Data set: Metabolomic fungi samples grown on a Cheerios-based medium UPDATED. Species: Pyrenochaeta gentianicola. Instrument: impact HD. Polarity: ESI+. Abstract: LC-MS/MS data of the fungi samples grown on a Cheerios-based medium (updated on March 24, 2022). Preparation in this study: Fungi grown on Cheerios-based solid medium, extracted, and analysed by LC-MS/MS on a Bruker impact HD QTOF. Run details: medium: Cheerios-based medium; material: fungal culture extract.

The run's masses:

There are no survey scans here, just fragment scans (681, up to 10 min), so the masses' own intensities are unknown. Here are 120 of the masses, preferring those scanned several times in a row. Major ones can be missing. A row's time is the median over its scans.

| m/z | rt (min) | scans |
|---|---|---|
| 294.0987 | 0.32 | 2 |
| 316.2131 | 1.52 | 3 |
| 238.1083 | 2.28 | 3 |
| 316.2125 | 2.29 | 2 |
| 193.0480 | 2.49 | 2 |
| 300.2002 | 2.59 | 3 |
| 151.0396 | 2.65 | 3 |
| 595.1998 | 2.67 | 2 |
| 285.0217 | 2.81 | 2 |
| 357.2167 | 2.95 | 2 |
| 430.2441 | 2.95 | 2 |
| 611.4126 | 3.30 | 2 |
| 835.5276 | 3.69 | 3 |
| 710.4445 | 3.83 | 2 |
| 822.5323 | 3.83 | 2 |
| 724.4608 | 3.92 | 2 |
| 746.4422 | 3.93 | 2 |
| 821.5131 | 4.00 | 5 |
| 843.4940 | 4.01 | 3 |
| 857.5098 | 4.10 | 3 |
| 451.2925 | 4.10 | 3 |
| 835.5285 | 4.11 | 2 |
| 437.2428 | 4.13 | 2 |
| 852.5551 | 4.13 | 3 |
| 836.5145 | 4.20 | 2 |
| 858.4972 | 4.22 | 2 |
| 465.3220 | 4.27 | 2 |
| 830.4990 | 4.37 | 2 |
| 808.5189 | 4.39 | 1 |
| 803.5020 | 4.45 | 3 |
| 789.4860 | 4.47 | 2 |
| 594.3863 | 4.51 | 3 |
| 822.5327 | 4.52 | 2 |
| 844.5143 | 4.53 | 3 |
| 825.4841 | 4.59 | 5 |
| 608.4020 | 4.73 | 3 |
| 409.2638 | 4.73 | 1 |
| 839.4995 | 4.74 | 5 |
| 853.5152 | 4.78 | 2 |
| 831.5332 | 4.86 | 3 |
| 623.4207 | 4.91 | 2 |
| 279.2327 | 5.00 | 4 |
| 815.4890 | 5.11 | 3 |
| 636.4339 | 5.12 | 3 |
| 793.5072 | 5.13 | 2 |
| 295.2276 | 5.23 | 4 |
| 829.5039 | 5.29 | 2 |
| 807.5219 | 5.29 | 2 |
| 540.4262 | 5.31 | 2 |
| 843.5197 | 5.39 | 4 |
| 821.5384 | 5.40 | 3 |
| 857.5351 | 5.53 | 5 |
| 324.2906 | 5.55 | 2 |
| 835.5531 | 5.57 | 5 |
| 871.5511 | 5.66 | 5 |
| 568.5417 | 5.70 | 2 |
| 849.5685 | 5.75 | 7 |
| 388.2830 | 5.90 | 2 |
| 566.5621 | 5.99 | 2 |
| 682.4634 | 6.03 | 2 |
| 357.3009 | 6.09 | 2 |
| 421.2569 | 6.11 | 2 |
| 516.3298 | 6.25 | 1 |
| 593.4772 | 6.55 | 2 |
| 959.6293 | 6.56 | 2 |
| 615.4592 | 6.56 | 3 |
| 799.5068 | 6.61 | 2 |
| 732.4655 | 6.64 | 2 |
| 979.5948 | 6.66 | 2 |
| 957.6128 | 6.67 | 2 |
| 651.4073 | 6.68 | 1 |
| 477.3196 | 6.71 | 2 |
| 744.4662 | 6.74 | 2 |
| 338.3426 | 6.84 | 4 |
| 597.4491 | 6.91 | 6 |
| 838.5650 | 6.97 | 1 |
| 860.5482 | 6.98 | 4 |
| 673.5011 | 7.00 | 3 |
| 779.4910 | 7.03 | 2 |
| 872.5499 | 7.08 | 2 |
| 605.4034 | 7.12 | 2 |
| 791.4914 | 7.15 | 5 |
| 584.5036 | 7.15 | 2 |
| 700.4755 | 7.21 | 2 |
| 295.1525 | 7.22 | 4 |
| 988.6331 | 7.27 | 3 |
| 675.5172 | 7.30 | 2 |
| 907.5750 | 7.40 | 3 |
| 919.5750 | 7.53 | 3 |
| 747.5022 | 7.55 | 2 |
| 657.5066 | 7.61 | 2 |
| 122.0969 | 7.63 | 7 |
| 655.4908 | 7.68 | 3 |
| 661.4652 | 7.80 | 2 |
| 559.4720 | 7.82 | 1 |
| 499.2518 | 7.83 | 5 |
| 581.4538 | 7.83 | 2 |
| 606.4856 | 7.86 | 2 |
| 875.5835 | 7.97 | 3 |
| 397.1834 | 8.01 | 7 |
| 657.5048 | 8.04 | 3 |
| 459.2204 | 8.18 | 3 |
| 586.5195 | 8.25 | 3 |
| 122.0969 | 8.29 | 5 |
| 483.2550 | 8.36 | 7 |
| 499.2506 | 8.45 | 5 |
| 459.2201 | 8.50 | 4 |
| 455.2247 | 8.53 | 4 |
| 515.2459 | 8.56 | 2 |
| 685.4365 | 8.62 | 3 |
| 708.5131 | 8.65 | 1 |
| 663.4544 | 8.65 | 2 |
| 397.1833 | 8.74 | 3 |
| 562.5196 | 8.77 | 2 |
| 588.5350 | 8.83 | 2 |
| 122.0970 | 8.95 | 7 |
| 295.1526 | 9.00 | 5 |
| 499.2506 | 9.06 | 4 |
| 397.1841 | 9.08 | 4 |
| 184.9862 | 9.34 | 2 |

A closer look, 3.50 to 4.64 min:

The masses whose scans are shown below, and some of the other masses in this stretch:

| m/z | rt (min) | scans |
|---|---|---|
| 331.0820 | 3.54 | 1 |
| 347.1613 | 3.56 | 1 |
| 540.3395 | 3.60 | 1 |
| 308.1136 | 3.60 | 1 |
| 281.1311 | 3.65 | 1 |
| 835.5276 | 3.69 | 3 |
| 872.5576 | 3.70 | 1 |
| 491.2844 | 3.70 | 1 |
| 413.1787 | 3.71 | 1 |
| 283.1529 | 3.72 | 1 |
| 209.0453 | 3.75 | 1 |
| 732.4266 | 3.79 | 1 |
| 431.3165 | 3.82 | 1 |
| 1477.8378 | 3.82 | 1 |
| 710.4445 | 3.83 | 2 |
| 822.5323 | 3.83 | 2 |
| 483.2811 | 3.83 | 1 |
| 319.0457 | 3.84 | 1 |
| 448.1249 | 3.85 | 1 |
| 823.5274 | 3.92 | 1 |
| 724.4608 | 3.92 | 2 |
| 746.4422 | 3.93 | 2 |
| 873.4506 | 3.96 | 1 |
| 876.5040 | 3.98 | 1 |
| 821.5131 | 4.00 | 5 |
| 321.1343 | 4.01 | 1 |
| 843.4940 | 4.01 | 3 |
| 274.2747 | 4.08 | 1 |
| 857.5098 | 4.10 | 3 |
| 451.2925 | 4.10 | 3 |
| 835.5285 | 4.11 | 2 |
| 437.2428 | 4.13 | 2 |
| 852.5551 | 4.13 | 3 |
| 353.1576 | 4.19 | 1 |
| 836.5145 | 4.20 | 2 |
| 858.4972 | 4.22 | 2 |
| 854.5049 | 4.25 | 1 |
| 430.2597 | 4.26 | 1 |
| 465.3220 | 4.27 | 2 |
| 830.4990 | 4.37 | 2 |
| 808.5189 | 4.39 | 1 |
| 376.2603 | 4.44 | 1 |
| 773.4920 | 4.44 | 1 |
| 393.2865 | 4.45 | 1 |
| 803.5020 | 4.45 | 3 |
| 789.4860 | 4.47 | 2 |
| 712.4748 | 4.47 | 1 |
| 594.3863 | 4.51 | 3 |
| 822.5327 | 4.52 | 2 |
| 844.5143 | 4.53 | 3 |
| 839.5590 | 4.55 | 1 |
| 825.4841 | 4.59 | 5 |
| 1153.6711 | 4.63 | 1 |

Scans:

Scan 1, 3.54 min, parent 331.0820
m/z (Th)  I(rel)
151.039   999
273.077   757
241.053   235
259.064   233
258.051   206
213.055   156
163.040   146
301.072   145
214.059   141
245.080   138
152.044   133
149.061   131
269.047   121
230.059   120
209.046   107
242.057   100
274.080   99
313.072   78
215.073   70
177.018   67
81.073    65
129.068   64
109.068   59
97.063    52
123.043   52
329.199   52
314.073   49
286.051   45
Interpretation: Composition C17H15O7+; not identified further.
Fragment ions:
  149.061 C9H9O2+
  151.039 C8H7O3+
  163.040 C9H7O3+
  177.018 C9H5O4+
  209.046 C10H9O5+
  213.055 C13H9O3+
  230.059 C13H10O4+•
  245.080 C14H13O4+ (C3H2O3 lost)
  273.077 C15H13O5+ (C2H2O2 lost)
  301.072 C16H13O6+ (CH2O lost)
  313.072 C17H13O6+ (H2O lost)

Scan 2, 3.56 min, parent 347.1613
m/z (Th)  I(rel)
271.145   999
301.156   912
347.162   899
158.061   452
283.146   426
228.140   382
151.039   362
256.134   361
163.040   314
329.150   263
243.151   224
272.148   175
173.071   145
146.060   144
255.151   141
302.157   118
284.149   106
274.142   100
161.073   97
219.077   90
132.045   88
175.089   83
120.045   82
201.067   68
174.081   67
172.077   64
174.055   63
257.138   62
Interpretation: C18H23N2O5+; most likely C18H22N2O5 as [M+H]+. No structure assigned.
Fragment ions:
  120.045 C7H6NO+
  132.045 C8H6NO+
  146.060 C9H8NO+
  151.039 C8H7O3+
  158.061 C10H8NO+
  163.040 C9H7O3+
  172.077 C11H10NO+
  173.071 C10H9N2O+
  174.055 C10H8NO2+
  201.067 C11H9N2O2+
  219.077 C11H11N2O3+
  228.140 C15H18NO+
  243.151 C15H19N2O+
  255.151 C16H19N2O+ (C2H4O4 lost)
  256.134 C16H18NO2+ (C2H5NO3 lost)
  271.145 C16H19N2O2+ (C2H4O3 lost)
  283.146 C17H19N2O2+ (CH2O2 + H2O lost)
  301.156 C17H21N2O3+ (CH2O2 lost)
  329.150 C18H21N2O4+ (H2O lost)
  347.162 precursor

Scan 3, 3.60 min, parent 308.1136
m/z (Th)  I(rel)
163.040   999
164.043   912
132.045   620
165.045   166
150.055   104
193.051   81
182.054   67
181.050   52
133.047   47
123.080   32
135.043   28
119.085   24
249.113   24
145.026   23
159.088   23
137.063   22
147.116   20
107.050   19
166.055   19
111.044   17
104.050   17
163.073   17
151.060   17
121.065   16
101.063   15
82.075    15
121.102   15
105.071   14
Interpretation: Tentative composition C15H18NO6+.
Fragment ions:
  132.045 C8H6NO+
  150.055 C8H8NO2+
  163.040 C9H7O3+
  181.050 C9H9O4+
  193.051 C10H9O4+

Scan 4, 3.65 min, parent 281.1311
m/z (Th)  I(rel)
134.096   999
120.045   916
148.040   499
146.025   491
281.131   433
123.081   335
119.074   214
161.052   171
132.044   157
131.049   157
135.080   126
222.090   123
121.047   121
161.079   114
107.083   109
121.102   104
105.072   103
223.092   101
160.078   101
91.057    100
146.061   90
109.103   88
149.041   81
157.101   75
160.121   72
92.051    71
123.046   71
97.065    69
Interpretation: Likely cyclopeptine, CN1C(=O)c2ccccc2NC(=O)C1Cc1ccccc1 (C17H16N2O2, [M+H]+). Likely class: Benzodiazepines.
Fragment ions:
  97.065 C6H9O+
  119.074 C8H9N+•
  120.045 C7H6NO+
  121.102 C9H13+
  123.081 C8H11O+
  131.049 C9H7O+
  132.044 C8H6NO+
  134.096 C9H12N+
  146.061 C9H8NO+
  148.040 C8H6NO2+
  157.101 C12H13+
  281.131 precursor
Chance of each structure for C17H16N2O2 [M+H]+:
  cyclopeptine, CN1C(=O)c2ccccc2NC(=O)C1Cc1ccccc1 (90%)
  none of these (10%)

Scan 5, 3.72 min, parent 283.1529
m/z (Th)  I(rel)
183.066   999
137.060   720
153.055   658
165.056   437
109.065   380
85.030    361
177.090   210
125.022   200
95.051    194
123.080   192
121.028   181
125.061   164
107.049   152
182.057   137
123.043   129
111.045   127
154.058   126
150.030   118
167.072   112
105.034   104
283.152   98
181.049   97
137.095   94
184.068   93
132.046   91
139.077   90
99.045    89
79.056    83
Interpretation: C15H23O5+; most likely C15H22O5 as [M+H]+. No structure assigned.
Fragment ions:
  99.045 C5H7O2+
  105.034 C7H5O+
  107.049 C7H7O+
  109.065 C7H9O+
  111.045 C6H7O2+
  121.028 C7H5O2+
  123.080 C8H11O+
  125.061 C7H9O2+
  137.060 C8H9O2+
  139.077 C8H11O2+
  153.055 C8H9O3+
  165.056 C9H9O3+
  181.049 C9H9O4+
  182.057 C9H10O4+•
  183.066 C9H11O4+
  283.152 precursor

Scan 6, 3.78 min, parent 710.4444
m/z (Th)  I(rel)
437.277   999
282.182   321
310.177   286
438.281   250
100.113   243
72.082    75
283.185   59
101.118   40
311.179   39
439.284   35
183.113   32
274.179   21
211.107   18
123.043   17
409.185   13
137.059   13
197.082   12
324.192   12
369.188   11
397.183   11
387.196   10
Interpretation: Low-mass fragments fit 100.113 C6H14N+, 72.082 C4H10N+. No confident formula. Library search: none.

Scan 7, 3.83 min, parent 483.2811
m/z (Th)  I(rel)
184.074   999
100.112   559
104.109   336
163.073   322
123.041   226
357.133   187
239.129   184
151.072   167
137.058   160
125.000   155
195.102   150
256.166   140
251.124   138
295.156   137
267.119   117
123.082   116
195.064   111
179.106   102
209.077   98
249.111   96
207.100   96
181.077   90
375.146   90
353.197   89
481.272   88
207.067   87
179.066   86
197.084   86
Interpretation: Low-mass fragments fit 100.112 C6H14N+. No confident formula. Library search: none.

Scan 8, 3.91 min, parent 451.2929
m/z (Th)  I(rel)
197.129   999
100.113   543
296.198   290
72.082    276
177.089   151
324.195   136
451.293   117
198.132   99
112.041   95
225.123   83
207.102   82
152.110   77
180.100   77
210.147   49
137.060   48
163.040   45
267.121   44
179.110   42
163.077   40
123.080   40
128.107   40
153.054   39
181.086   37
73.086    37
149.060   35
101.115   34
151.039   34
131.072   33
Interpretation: Composition C23H39N4O5+; not identified further.
Fragment ions:
  100.113 C6H14N+
  112.041 C5H6NO2+
  137.060 C8H9O2+
  163.040 C9H7O3+
  177.089 C9H11N3O+•
  197.129 C10H17N2O2+
  207.102 C12H15O3+
  225.123 C11H17N2O3+
  296.198 C15H26N3O3+
  324.195 C18H28O5+•
  451.293 precursor

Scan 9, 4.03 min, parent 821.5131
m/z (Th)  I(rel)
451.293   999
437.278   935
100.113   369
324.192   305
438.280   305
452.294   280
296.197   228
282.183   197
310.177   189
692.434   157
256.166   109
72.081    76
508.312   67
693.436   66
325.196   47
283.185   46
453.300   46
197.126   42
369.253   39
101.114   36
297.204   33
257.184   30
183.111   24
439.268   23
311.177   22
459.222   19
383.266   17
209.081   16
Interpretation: Low-mass fragments fit 100.113 C6H14N+, 72.081 C4H10N+. No confident formula. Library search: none.

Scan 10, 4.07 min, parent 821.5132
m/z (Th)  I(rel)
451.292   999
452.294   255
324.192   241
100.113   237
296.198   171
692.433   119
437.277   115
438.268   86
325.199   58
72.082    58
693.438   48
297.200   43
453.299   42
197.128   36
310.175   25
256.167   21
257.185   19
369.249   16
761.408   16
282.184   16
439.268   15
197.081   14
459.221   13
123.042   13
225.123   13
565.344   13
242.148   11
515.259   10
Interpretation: Low-mass fragments fit 100.113 C6H14N+, 72.082 C4H10N+. No confident formula. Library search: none.

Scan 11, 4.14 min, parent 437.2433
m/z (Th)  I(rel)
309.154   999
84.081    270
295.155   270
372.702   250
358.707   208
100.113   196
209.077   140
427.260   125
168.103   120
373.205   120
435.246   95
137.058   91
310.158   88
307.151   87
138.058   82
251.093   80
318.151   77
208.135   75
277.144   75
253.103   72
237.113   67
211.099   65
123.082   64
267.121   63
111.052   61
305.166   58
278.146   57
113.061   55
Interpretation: Low-mass fragments fit 168.103 C9H14NO2+, 123.082 C8H11O+, 100.113 C6H14N+, 84.081 C5H10N+. No confident formula. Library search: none.

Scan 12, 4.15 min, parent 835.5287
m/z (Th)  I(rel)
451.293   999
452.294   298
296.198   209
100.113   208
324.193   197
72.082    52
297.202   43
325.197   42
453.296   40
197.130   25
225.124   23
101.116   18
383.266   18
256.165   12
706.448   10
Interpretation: Low-mass fragments fit 100.113 C6H14N+, 72.082 C4H10N+. No confident formula. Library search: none.

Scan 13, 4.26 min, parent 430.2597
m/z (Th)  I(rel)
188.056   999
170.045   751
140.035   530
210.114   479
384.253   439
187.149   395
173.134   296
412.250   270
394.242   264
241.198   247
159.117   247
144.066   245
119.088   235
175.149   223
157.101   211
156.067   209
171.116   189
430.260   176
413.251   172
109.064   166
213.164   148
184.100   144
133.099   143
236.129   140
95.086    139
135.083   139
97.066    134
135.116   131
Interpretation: C25H36NO5+; most likely C25H35NO5 as [M+H]+. No structure assigned.
Fragment ions:
  95.086 C7H11+
  97.066 C6H9O+
  140.035 C6H6NO3+
  144.066 C6H10NO3+
  156.067 C7H10NO3+
  157.101 C12H13+
  159.117 C12H15+
  170.045 C7H8NO4+
  175.149 C13H19+
  187.149 C14H19+
  188.056 C7H10NO5+
  210.114 C11H16NO3+
  213.164 C16H21+
  236.129 C13H18NO3+
  384.253 C24H34NO3+ (CH2O2 lost)
  412.250 C25H34NO4+ (H2O lost)
  430.260 precursor
Chance of each structure for C25H35NO5 [M+H]+:
  CC1=CC2CC(C)CCC2C2(C)C(=C3C(=O)C(CO)N(C)C3=O)OC(C=CC(C)O)C12 (14%)
  none of these (86%)

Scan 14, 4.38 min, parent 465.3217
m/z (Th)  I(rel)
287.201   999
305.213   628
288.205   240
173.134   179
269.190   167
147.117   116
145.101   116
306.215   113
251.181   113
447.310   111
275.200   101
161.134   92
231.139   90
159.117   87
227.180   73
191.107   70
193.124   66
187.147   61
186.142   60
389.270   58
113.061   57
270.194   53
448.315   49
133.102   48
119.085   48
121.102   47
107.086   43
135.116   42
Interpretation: C27H45O6+; most likely C27H44O6 as [M+H]+. No structure assigned. Likely class: Steroids and steroid derivatives.
Fragment ions:
  107.086 C8H11+
  113.061 C6H9O2+
  119.085 C9H11+
  121.102 C9H13+
  133.102 C10H13+
  145.101 C11H13+
  147.117 C11H15+
  159.117 C12H15+
  161.134 C12H17+
  173.134 C13H17+
  191.107 C12H15O2+
  227.180 C17H23+
  231.139 C15H19O2+
  251.181 C19H23+
  275.200 C18H27O2+
  287.201 C19H27O2+
  305.213 C19H29O3+
  389.270 C24H37O4+ (C3H8O2 lost)
  447.310 C27H43O5+ (H2O lost)

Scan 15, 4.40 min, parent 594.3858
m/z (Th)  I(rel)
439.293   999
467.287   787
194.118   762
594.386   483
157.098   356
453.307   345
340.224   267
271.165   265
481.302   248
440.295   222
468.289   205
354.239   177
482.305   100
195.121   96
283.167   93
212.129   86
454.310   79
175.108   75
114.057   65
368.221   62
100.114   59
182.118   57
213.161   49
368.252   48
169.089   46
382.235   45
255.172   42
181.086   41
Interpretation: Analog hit: destruxin B2 | CC(C)CC1OC(=O)CCNC(=O)C(C)N(C)C(=O)C(C(C)C)N(C)C(=O)C(C(C)C)NC(=O)C2CCCN2C1=O | [M+H]+ | delta +14.0157 | +CH2. Ion C30H52N5O7+, neutral C30H51N5O7. Reads as one more CH2 (methylated form or homolog). The link is tentative.
Fragment ions:
  157.098 C7H13N2O2+
  175.108 C7H15N2O3+
  182.118 C10H16NO2+
  194.118 C11H16NO2+
  212.129 C11H18NO3+
  213.161 C11H21N2O2+
  255.172 C13H23N2O3+
  271.165 C13H23N2O4+
  283.167 C14H23N2O4+
  340.224 C17H30N3O4+
  354.239 C18H32N3O4+
  368.252 C14H34N5O6+
  382.235 C19H32N3O5+
  439.293 C22H39N4O5+
  453.307 C23H41N4O5+
  467.287 C23H39N4O6+
  481.302 C24H41N4O6+
  594.386 precursor

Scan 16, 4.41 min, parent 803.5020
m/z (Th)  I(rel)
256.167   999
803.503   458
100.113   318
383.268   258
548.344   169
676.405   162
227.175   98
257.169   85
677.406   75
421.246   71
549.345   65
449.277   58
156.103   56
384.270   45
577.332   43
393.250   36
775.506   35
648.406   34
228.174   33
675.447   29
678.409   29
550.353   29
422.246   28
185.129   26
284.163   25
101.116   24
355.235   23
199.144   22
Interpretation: Low-mass fragments fit 156.103 C8H14NO2+, 100.113 C6H14N+. No confident formula. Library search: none.

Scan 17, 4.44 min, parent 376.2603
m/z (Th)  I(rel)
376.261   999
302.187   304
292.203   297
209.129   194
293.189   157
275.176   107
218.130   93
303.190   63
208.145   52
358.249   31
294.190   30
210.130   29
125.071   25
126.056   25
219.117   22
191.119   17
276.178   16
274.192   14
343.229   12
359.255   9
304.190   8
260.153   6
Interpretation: Composition C21H34N3O3+; not identified further. Likely class: Benzene and substituted derivatives.
Fragment ions:
  125.071 C6H9N2O+
  126.056 C6H8NO2+
  191.119 C11H15N2O+
  208.145 C11H18N3O+
  209.129 C11H17N2O2+
  218.130 C12H16N3O+
  274.192 C16H24N3O+
  275.176 C16H23N2O2+
  292.203 C16H26N3O2+ (C5H8O lost)
  293.189 C19H23N3+•
  302.187 C17H24N3O2+ (C4H10O lost)
  358.249 C21H32N3O2+ (H2O lost)
  376.261 precursor

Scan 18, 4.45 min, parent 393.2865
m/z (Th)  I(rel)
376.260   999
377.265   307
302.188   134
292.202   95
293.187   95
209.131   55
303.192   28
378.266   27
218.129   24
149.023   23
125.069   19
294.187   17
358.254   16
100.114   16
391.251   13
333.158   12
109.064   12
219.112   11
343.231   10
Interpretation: [M+NH4]+ of C21H33N3O3; best candidate, uncertain: CC(C)(C)C(=O)Nc1cc(NC(=O)C(C)(C)C)cc(NC(=O)C(C)(C)C)c1. Likely class: Benzene and substituted derivatives.
Fragment ions:
  292.202 C16H26N3O2+
  293.187 C16H25N2O3+
  302.188 C19H26O3+•
  376.260 C21H34N3O3+ (NH3 lost)
Chance of each structure for C21H33N3O3 [M+NH4]+:
  CC(C)(C)C(=O)Nc1cc(NC(=O)C(C)(C)C)cc(NC(=O)C(C)(C)C)c1 (67%)
  N-[3,5-bis(2-methylbutanoylamino)phenyl]-2-methylbutanamide, CCC(C)C(=O)Nc1cc(NC(=O)C(C)CC)cc(NC(=O)C(C)CC)c1 (5%)
  none of these (28%)

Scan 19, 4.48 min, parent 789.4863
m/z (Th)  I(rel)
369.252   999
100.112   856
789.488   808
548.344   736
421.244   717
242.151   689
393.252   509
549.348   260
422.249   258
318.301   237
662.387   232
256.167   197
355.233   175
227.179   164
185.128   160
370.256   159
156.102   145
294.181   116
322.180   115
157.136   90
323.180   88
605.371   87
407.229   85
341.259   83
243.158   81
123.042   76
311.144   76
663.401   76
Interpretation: Low-mass fragments fit 100.112 C6H14N+. No confident formula. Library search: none.

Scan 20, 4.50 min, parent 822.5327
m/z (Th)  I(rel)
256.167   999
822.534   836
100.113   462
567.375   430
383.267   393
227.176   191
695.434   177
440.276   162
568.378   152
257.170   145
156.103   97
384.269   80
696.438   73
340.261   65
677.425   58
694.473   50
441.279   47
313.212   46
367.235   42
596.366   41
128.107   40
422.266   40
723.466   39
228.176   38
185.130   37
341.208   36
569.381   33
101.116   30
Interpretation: Low-mass fragments fit 156.103 C8H14NO2+, 100.113 C6H14N+. No confident formula. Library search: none.

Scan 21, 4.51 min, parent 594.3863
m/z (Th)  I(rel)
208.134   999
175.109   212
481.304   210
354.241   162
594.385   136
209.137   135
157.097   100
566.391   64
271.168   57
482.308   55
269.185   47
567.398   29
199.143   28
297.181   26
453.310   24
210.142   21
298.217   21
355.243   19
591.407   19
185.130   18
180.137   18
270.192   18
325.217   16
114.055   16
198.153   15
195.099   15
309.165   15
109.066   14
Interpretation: Tentatively Destruxin B, CCC(C)C1N=C(O)C2CCCN2C(=O)C(CC(C)C)OC(=O)CCN=C(O)C(C)N(C)C(=O)C(C(C)C)N(C)C1=O or a related isomer (C30H51N5O7, [M+H]+). Likely class: Peptidomimetics.
Fragment ions:
  157.097 C7H13N2O2+
  175.109 C7H15N2O3+
  208.134 C12H18NO2+
  481.304 C24H41N4O6+
  566.391 C29H52N5O6+ (CO lost)
  594.385 precursor

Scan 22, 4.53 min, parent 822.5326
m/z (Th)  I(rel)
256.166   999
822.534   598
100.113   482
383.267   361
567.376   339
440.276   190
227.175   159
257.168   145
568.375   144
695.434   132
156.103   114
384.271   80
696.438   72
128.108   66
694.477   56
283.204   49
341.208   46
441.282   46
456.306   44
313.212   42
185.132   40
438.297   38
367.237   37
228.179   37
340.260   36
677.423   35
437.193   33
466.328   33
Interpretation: Low-mass fragments fit 156.103 C8H14NO2+, 128.108 C7H14NO+, 100.113 C6H14N+. No confident formula. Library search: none.

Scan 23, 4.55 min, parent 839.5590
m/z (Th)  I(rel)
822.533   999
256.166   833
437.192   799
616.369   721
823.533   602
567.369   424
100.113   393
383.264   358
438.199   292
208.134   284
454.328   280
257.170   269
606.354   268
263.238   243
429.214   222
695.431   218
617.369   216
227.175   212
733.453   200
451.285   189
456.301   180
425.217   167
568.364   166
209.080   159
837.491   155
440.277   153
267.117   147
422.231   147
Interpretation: Mass differences fit NH3 to 822.533. No confident formula. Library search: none.

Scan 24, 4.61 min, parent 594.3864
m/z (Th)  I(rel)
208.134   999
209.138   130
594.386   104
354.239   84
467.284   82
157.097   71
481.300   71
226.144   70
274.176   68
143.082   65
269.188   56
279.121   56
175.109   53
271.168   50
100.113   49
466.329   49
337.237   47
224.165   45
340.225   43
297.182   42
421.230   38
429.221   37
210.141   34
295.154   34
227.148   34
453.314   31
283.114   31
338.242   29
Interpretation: Tentatively Destruxin B, CCC(C)C1N=C(O)C2CCCN2C(=O)C(CC(C)C)OC(=O)CCN=C(O)C(C)N(C)C(=O)C(C(C)C)N(C)C1=O or a related isomer (C30H51N5O7, [M+H]+). Likely class: Peptidomimetics.
Fragment ions:
  100.113 C6H14N+
  143.082 C6H11N2O2+
  208.134 C12H18NO2+
  224.165 C13H22NO2+
  226.144 C12H20NO3+
  269.188 C14H25N2O3+
  279.121 C10H19N2O7+
  297.182 C15H25N2O4+
  340.225 C17H30N3O4+
  354.239 C18H32N3O4+
  466.329 C25H44N3O5+
  594.386 precursor

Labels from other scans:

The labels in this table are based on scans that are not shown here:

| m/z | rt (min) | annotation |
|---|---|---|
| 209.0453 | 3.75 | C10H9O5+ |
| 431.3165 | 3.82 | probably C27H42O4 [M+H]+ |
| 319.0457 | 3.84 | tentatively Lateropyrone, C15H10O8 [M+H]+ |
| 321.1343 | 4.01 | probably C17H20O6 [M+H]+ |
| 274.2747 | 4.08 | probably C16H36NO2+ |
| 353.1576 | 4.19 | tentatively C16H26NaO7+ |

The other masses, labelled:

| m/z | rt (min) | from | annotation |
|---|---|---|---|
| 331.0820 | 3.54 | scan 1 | C17H15O7+ |
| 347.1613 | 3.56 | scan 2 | probably C18H22N2O5 [M+H]+ |
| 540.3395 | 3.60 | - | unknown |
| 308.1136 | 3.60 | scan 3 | tentatively C15H18NO6+ |
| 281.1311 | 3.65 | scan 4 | likely cyclopeptine, C17H16N2O2 [M+H]+ |
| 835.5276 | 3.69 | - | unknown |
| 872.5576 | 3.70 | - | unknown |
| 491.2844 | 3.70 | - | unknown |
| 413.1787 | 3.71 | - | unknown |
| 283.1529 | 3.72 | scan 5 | probably C15H22O5 [M+H]+ |
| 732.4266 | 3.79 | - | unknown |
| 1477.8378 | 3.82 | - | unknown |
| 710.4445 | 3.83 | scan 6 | unknown |
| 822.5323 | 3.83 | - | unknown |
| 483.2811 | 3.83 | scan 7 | unknown |
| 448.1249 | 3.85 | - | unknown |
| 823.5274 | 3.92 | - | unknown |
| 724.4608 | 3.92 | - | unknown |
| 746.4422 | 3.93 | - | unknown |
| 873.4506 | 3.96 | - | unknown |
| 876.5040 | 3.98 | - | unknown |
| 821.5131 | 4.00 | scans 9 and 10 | unknown |
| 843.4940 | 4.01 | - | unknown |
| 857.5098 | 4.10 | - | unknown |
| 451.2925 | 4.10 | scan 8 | C23H39N4O5+ |
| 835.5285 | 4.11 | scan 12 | unknown |
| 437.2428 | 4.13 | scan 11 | unknown |
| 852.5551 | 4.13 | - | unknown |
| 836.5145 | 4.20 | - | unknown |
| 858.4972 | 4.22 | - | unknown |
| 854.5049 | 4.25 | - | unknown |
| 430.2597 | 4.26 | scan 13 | probably C25H35NO5 [M+H]+ |
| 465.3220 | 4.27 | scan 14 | probably C27H44O6 [M+H]+ |
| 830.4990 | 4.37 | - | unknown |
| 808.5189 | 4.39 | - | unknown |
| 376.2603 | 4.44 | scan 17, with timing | probably [M+H]+ of the molecule that gives 393.2865 (C21H33N3O3), usually a lab contaminant |
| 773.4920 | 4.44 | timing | probably [2M+Na]+ of the molecule that gives 393.2865 (C21H33N3O3), usually a lab contaminant |
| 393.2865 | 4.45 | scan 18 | tentatively CC(C)(C)C(=O)Nc1cc(NC(=O)C(C)(C)C)cc(NC(=O)C(C)(C)C)c1, C21H33N3O3 [M+NH4]+, usually a lab contaminant |
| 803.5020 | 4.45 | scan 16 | unknown |
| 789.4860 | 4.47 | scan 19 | unknown |
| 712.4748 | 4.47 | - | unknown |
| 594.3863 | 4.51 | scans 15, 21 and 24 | tentatively Destruxin B or an isomer, C30H51N5O7 [M+H]+ |
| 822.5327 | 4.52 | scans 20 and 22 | unknown |
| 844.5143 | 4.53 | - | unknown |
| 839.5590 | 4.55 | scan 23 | unknown |
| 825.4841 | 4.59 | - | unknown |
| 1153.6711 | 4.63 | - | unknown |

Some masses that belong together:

- At 4.45 min, 3 masses probably come from one molecule, tentatively CC(C)(C)C(=O)Nc1cc(NC(=O)C(C)(C)C)cc(NC(=O)C(C)(C)C)c1 (C21H33N3O3), usually a lab contaminant: 393.2865 [M+NH4]+, 376.2603 [M+H]+ and 773.4920 [2M+Na]+.